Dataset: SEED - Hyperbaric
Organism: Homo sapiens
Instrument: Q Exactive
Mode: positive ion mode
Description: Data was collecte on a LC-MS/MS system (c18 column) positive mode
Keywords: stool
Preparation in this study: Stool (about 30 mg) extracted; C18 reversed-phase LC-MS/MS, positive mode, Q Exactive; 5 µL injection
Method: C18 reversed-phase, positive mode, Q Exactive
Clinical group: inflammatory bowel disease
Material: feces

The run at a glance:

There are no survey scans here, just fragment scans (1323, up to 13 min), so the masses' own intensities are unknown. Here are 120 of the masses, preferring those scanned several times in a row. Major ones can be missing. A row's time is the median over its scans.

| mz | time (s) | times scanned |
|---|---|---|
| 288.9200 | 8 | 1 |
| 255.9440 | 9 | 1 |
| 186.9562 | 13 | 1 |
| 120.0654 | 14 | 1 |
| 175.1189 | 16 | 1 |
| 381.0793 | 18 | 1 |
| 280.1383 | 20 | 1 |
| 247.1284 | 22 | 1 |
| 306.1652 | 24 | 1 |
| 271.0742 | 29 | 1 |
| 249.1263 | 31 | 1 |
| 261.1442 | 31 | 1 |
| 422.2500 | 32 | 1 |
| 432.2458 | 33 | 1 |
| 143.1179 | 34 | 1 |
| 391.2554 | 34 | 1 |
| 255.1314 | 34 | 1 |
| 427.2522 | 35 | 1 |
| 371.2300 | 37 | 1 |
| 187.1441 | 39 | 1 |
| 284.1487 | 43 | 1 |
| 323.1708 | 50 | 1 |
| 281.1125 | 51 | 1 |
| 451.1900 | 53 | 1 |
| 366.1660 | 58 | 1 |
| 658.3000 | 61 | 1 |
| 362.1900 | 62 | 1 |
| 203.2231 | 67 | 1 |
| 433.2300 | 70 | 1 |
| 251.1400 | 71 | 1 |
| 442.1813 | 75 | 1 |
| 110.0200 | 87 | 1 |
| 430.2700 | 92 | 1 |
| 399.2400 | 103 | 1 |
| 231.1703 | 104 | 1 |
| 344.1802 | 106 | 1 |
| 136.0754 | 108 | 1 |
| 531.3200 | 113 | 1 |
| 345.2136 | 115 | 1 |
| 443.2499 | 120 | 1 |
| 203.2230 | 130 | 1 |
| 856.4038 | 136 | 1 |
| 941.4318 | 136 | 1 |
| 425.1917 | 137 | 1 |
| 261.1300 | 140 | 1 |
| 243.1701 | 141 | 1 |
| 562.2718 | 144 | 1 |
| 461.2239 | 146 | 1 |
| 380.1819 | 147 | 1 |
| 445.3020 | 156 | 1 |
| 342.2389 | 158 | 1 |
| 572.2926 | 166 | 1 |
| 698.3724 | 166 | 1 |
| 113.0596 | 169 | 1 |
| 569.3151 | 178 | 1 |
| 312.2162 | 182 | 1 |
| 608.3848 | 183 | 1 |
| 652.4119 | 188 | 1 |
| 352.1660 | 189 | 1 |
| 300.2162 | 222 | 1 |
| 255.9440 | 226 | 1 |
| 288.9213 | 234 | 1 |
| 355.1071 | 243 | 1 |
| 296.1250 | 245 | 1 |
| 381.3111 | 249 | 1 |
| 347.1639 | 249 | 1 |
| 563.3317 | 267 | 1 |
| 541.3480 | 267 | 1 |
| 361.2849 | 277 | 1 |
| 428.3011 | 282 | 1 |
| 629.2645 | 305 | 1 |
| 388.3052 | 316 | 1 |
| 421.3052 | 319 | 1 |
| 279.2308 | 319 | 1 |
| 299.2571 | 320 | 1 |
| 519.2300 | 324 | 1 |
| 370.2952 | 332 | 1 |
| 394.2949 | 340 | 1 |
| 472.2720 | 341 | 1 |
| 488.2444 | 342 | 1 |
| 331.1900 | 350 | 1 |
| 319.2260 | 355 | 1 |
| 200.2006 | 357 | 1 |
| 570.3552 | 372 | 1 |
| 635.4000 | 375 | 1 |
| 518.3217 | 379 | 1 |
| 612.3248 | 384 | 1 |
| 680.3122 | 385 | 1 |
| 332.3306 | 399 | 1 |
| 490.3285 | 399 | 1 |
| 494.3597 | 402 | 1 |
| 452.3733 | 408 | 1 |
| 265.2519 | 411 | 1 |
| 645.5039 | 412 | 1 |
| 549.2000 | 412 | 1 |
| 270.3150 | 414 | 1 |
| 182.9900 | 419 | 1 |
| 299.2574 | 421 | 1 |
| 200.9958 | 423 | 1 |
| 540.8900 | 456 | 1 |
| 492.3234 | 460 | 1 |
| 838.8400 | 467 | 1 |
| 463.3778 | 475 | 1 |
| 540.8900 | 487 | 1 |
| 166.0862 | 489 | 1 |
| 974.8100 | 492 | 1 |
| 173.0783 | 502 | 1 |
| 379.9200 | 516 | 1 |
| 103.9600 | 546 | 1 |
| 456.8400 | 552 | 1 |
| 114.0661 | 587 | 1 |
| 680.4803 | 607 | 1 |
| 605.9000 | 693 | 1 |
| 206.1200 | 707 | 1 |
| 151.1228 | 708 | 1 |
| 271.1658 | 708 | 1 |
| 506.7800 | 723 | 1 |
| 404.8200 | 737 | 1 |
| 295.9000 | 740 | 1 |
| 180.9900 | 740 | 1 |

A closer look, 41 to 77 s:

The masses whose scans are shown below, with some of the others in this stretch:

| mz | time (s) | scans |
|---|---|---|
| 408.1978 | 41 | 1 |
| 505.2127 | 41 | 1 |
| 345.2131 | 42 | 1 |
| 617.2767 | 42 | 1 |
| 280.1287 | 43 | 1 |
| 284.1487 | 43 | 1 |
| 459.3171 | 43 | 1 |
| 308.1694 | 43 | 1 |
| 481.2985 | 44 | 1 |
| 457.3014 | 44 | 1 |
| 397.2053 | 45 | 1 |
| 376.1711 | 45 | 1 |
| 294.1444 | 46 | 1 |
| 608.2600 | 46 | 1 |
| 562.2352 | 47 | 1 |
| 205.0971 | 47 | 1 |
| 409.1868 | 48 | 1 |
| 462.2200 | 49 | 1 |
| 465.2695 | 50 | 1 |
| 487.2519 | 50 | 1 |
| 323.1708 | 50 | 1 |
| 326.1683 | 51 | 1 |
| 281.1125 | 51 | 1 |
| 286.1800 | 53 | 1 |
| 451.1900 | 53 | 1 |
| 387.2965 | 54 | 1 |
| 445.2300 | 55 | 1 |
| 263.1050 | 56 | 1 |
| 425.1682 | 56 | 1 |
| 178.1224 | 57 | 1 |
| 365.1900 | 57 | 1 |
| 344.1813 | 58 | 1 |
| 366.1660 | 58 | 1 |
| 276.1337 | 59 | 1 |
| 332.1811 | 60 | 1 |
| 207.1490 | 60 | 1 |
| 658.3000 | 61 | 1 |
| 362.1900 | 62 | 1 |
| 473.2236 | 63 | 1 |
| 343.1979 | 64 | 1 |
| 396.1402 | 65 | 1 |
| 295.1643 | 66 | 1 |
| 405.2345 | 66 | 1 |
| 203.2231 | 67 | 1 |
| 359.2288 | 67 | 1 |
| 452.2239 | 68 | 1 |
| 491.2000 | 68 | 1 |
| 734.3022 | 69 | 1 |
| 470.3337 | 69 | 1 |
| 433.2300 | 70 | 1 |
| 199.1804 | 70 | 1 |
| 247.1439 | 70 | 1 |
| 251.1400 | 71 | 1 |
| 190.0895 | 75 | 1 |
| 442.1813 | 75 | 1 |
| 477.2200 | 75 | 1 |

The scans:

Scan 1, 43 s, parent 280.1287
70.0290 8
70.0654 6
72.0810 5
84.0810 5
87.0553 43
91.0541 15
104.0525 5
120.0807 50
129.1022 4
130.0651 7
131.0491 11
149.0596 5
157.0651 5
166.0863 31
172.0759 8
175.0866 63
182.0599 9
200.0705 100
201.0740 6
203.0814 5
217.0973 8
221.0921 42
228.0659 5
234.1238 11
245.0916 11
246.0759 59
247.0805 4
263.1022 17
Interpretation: Putatively asparaginyl-phenylalanine (C13H17N3O4, [M+H]+): NC(=O)CC(N)C(=O)NC(Cc1ccccc1)C(=O)O

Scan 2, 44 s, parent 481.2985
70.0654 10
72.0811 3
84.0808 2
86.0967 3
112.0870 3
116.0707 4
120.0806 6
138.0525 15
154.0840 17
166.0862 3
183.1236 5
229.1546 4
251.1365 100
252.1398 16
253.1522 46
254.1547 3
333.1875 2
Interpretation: Low-mass fragments fit 120.0806 C8H10N+, 70.0654 C4H8N+. No formula scored well. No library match.

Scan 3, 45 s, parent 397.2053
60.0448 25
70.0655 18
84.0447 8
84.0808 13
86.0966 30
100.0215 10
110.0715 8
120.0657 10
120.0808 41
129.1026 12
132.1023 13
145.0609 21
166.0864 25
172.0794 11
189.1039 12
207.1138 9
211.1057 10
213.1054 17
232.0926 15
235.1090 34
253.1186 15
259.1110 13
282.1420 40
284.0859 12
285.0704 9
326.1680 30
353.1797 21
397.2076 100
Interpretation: Likely formula C16H30N4O6 ([M+Na]+, ion C16H30N4NaO6+). This ion alone may not settle the call.

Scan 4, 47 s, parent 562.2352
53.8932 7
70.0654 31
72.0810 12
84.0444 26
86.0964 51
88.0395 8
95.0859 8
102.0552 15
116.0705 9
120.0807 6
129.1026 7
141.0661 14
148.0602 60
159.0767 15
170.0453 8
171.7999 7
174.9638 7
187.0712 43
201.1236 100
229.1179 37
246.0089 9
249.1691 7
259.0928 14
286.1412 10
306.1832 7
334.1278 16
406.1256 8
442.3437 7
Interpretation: Best ion formula, uncertain: C22H36N5O12+.
Structure candidates for C22H35N5O12 [M+H]+, most likely first: CCC(C)C(NC(=O)C(N)CC(=O)O)C(=O)NCC(=O)NC(CCC(=O)O)C(=O)NC(CCC(=O)O)C(=O)O (in silico): 0.12; something else: 0.88

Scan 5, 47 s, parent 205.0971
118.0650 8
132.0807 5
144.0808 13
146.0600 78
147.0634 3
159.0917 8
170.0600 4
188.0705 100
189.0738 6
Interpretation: [M+H]+, C11H12N2O2, c1ccc2c(CC(N)C(=O)O)c[nH]c2c1, Tryptophan [level 2] Could also be O=C(O)CNCc1c[nH]c2ccccc12.

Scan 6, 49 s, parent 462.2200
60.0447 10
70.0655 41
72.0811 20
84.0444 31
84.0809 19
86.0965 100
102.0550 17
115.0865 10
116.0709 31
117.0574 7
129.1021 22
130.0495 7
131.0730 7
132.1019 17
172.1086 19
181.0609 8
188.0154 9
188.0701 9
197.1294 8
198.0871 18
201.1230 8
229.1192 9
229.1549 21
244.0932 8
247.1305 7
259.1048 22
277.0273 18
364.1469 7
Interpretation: Best ion formula, uncertain: C18H32N5O9+. This scan alone may not settle the call.

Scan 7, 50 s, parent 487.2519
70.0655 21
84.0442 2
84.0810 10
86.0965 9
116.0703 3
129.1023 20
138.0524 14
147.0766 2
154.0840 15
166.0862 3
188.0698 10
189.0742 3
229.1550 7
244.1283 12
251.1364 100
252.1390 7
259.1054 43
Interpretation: Low-mass fragments fit 129.1023 C6H13N2O+, 86.0965 C5H12N+, 84.0810 C5H10N+, 70.0655 C4H8N+. No formula scored well. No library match.

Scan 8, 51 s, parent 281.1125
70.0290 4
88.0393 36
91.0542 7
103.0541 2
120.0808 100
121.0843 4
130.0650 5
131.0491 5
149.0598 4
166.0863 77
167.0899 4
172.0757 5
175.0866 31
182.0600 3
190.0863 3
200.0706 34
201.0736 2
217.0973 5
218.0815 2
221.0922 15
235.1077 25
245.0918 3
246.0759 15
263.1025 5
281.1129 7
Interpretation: C13H16N2O5, seen as [M+H]+. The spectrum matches Asp-Phe, NC(CC(=O)O)C(=O)NC(Cc1ccccc1)C(=O)O (MSI level 2). A positional isomer or stereoisomer could give the same spectrum.

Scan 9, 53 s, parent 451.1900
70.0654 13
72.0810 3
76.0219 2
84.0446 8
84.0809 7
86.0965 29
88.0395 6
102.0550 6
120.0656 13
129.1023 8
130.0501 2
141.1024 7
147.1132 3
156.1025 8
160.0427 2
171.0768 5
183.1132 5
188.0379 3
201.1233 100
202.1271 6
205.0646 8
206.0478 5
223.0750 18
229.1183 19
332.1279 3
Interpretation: Low-mass fragments fit 156.1025 C8H14NO2+, 120.0656 C4H10NO3+, 86.0965 C5H12N+, 84.0446 C4H6NO+, 70.0654 C4H8N+. Candidate ion formulas, none certain: C22H31N2O6S+, score 0.21; C18H31N2O11+, score 0.13. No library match.

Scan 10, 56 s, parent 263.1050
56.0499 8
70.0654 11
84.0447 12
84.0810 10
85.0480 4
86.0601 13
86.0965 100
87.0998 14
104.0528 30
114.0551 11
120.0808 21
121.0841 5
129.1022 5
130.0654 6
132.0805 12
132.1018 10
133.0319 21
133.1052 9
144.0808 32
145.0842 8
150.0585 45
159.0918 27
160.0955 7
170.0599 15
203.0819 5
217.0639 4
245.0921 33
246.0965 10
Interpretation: Low-mass fragments fit 159.0918 C10H11N2+, 144.0808 C10H10N+, 120.0808 C8H10N+, 86.0965 C5H12N+, 86.0601 C4H8NO+. No formula scored well. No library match.

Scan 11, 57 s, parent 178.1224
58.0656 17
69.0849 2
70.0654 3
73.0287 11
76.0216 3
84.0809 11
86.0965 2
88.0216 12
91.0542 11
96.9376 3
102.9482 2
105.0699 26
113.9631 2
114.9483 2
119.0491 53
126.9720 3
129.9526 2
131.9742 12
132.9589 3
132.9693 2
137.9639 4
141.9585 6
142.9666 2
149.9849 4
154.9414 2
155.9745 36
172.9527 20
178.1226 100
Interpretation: Composition C11H16NO+; not identified further.
Structure candidates for C11H16NO [M]+, most likely first: trimethyl-(4-methylbenzoyl)azanium, Cc1ccc(C(=O)[N+](C)(C)C)cc1: 0.14; something else: 0.86

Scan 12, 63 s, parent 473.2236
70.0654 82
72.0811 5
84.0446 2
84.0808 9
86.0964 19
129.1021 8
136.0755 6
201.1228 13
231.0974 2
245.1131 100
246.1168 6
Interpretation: Peaks explained: 245.1131 C10H17N2O5+, 201.1228 C9H17N2O3+, 129.1021 C6H13N2O+, 86.0964 C5H12N+, 84.0808 C5H10N+, 70.0654 C4H8N+. Composition C20H33N4O9+; not identified further. Class: Polypeptides.

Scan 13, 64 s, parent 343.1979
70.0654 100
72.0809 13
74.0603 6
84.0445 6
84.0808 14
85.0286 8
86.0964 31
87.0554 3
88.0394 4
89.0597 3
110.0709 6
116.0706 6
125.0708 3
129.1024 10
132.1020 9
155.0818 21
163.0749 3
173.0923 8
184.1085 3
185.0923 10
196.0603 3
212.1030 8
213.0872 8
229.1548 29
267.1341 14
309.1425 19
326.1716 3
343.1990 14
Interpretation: Likely formula C15H26N4O5 ([M+H]+, ion C15H27N4O5+). Class: Carboxylic acids and derivatives.
Structure candidates for C15H26N4O5 [M+H]+, most likely first: Asn-Ile-Pro, CCC(C)C(NC(=O)C(N)CC(N)=O)C(=O)N1CCCC1C(=O)O: 0.12; Asn-Leu-Pro, CC(C)CC(NC(=O)C(N)CC(N)=O)C(=O)N1CCCC1C(=O)O: 0.05; something else: 0.83

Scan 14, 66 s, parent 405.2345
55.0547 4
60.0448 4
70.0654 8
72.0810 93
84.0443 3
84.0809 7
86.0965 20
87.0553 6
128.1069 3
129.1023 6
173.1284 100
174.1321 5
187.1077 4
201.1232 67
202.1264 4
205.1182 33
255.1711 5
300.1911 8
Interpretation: Peaks explained: 173.1284 C8H17N2O2+, 72.0810 C4H10N+. Likely formula C17H32N4O7 ([M+H]+, ion C17H33N4O7+).
Structure candidates for C17H32N4O7 [M+H]+, most likely first: CC(C)CC(NC(=O)C(N)CO)C(=O)NC(C(=O)NC(CO)C(=O)O)C(C)C (in silico): 0.11; something else: 0.89

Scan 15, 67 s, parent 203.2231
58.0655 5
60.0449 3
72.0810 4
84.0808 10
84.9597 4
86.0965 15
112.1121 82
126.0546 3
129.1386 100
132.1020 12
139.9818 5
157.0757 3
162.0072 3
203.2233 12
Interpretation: Fragments: 129.1386 C7H17N2+, 84.0808 C5H10N+, 58.0655 C3H8N+. Level 2: Spermine | C10H26N4 | [M+H]+ | NCCCNCCCCNCCCN No standard was run, so an isomer is possible.

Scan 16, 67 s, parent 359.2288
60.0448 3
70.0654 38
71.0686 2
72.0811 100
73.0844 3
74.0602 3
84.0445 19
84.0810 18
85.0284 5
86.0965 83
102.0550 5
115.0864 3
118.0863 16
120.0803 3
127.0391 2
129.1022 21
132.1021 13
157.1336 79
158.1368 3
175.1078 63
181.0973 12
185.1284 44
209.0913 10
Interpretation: Likely formula C16H30N4O5 ([M+H]+, ion C16H31N4O5+).

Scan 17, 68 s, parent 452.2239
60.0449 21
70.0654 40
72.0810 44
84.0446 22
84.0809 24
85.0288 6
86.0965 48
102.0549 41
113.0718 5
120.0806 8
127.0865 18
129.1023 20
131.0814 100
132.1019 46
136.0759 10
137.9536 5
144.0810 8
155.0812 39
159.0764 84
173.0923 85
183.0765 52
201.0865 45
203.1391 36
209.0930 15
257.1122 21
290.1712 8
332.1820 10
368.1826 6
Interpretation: Assigned ions: 183.0765 C8H11N2O3+, 173.0923 C7H13N2O3+, 159.0764 C6H11N2O3+, 131.0814 C5H11N2O2+. Likely formula C18H33N3O10 ([M+H]+, ion C18H34N3O10+).

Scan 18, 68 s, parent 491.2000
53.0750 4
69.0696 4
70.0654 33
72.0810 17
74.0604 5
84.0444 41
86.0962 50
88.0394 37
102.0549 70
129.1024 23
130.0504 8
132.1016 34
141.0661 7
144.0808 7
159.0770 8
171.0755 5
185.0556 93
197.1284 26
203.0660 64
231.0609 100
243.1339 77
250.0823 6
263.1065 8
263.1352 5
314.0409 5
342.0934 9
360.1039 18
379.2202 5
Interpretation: Likely formula C19H30N4O11 ([M+H]+, ion C19H31N4O11+). Class: Polypeptides.
Structure candidates for C19H30N4O11 [M+H]+, most likely first: CC(C)CC(NC(=O)C(CCC(=O)O)NC(=O)C(CC(=O)O)NC(=O)C(N)CC(=O)O)C(=O)O (in silico): 0.07; CCC(C)C(NC(=O)C(CCC(=O)O)NC(=O)C(CC(=O)O)NC(=O)C(N)CC(=O)O)C(=O)O (in silico): 0.05; something else: 0.88

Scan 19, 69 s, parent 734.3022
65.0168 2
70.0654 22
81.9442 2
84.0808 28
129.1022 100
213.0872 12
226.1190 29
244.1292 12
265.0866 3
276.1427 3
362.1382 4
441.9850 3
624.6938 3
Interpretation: Assigned product ions: 226.1190 C10H16N3O3+, 129.1022 C6H13N2O+, 84.0808 C5H10N+, 70.0654 C4H8N+. Likely formula C29H47N7O13S ([M+H]+, ion C29H48N7O13S+).
Structure candidates for C29H47N7O13S [M+H]+, most likely first: CSCCC(NC(=O)C(CC(=O)O)NC(=O)C1CCCN1C(=O)C(CCC(=O)O)NC(=O)C(CCCCN)NC(=O)C(N)CC(=O)O)C(=O)O (in silico): 0.10; CSCCC(NC(=O)C(CC(=O)O)NC(=O)C1CCCN1C(=O)C(CCC(=O)O)NC(=O)C(CC(=O)O)NC(=O)C(N)CCCCN)C(=O)O (in silico): 0.04; something else: 0.86

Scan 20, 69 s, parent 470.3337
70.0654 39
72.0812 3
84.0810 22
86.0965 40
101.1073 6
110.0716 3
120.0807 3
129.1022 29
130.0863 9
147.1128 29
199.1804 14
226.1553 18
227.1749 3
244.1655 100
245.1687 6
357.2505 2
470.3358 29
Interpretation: Fragments: 244.1655 C11H22N3O3+, 147.1128 C6H15N2O2+, 129.1022 C6H13N2O+, 86.0965 C5H12N+, 84.0810 C5H10N+, 70.0654 C4H8N+. Composition C23H44N5O5+; not identified further.

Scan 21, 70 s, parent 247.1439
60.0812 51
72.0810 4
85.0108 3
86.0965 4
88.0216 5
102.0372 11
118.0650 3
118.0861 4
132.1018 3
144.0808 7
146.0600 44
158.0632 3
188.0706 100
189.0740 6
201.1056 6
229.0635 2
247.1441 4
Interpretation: [M+H]+, C14H18N2O2, C[N+](C)(C)C(Cc1c[nH]c2ccccc12)C(=O)[O-], Hypaphorine [level 2]

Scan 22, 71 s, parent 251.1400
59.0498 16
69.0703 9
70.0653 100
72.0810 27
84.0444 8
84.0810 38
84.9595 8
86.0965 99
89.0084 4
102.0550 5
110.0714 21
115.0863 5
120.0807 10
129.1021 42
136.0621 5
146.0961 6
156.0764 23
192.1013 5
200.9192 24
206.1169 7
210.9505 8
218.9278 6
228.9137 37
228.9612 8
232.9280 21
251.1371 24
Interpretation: Low-mass fragments fit 129.1021 C6H13N2O+, 86.0965 C5H12N+, 84.0810 C5H10N+, 72.0810 C4H10N+, 70.0653 C4H8N+. No formula scored well. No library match.

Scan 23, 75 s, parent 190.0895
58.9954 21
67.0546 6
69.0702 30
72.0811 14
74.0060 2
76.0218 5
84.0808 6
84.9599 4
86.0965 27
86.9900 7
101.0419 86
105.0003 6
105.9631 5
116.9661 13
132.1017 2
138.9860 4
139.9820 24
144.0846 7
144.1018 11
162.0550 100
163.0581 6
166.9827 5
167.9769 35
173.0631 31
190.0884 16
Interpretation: Neutral losses: NH3 to 173.0631. Assigned ions: 173.0631 C8H13O2S+, 101.0419 C5H9S+, 86.0965 C5H12N+, 69.0702 C5H9+. Likely formula C8H15NO2S ([M+H]+, ion C8H16NO2S+). Class: Carboxylic acids and derivatives.
Structure candidates for C8H15NO2S [M+H]+, most likely first: 2-(2-methylpropyl)-1,3-thiazolidine-4-carboxylic acid, CC(C)CC1NC(C(=O)O)CS1: 0.10; 2-butan-2-yl-1,3-thiazolidine-4-carboxylic acid, CCC(C)C1NC(C(=O)O)CS1: 0.10; 2-butyl-1,3-thiazolidine-4-carboxylic acid, CCCCC1NC(C(=O)O)CS1: 0.07; 2-(tert-butyl)-1,3-thiazolane-4-carboxylic acid, CC(C)(C)C1NC(C(=O)O)CS1: 0.04; 2,2-diethyl-1,3-thiazolidine-4-carboxylic acid, CCC1(CC)NC(C(=O)O)CS1: 0.03; something else: 0.66

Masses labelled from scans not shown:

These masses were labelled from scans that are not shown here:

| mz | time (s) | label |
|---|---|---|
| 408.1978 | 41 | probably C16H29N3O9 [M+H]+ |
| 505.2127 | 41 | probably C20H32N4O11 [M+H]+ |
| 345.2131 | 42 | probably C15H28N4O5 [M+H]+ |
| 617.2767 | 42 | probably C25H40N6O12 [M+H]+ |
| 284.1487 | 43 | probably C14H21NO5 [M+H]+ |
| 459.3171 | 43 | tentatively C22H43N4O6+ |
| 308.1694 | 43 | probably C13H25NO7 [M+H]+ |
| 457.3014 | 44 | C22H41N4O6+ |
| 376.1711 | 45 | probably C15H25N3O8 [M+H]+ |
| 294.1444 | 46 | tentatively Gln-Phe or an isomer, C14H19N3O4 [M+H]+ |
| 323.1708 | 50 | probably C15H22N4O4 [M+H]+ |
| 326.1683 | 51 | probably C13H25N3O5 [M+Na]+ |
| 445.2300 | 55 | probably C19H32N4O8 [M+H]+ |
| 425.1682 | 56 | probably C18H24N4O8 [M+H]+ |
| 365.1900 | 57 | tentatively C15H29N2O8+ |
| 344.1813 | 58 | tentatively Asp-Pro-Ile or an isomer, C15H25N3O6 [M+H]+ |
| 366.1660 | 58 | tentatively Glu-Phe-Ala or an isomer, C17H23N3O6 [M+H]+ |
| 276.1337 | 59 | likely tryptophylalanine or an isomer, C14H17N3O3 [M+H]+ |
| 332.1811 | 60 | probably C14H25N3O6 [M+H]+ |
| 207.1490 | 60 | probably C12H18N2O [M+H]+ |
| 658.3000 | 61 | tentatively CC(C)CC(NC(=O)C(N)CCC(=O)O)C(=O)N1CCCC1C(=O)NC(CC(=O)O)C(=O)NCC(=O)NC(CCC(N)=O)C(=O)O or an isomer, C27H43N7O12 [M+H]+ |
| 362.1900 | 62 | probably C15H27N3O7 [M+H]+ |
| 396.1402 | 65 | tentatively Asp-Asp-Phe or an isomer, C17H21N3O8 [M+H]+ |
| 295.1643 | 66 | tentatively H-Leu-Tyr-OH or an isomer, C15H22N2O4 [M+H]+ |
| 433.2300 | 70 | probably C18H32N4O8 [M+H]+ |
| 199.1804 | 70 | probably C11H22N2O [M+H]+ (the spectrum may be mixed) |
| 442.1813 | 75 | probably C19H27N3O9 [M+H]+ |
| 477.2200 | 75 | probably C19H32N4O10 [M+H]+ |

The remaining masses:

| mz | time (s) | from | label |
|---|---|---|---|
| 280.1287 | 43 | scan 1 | putatively asparaginyl-phenylalanine, C13H17N3O4 [M+H]+ |
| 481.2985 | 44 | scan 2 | unlabelled |
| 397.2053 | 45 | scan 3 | probably C16H30N4O6 [M+Na]+ |
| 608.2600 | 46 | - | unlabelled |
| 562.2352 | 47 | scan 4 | tentatively C22H36N5O12+ |
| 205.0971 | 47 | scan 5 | putatively Tryptophan or an isomer, C11H12N2O2 [M+H]+ |
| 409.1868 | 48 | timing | probably [2M+H]+ of the molecule that gives 205.0971 (putatively Tryptophan or an isomer) |
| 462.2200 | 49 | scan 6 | tentatively C18H32N5O9+ |
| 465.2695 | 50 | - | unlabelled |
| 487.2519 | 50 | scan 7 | unlabelled |
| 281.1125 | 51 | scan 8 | putatively Asp-Phe, C13H16N2O5 [M+H]+ |
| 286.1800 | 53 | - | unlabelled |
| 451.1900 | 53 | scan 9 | unlabelled |
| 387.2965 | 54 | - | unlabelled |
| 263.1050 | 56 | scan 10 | unlabelled |
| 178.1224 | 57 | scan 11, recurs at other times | C11H16NO+ (perhaps background, or a peak's tail) |
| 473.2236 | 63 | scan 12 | C20H33N4O9+ |
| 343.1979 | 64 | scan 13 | probably C15H26N4O5 [M+H]+ |
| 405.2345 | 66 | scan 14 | probably C17H32N4O7 [M+H]+ |
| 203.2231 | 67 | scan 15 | putatively Spermine, C10H26N4 [M+H]+ |
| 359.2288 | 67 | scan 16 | probably C16H30N4O5 [M+H]+ |
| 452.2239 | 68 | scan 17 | probably C18H33N3O10 [M+H]+ |
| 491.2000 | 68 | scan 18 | probably C19H30N4O11 [M+H]+ |
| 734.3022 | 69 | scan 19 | probably C29H47N7O13S [M+H]+ |
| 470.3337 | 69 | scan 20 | C23H44N5O5+ |
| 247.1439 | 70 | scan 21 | putatively Hypaphorine, C14H18N2O2 [M+H]+ |
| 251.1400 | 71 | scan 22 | unlabelled |
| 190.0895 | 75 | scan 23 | probably C8H15NO2S [M+H]+ |

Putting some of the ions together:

- At 47 s, 2 masses probably come from one molecule, putatively Tryptophan or an isomer (C11H12N2O2): 205.0971 [M+H]+ and 409.1868 [2M+H]+.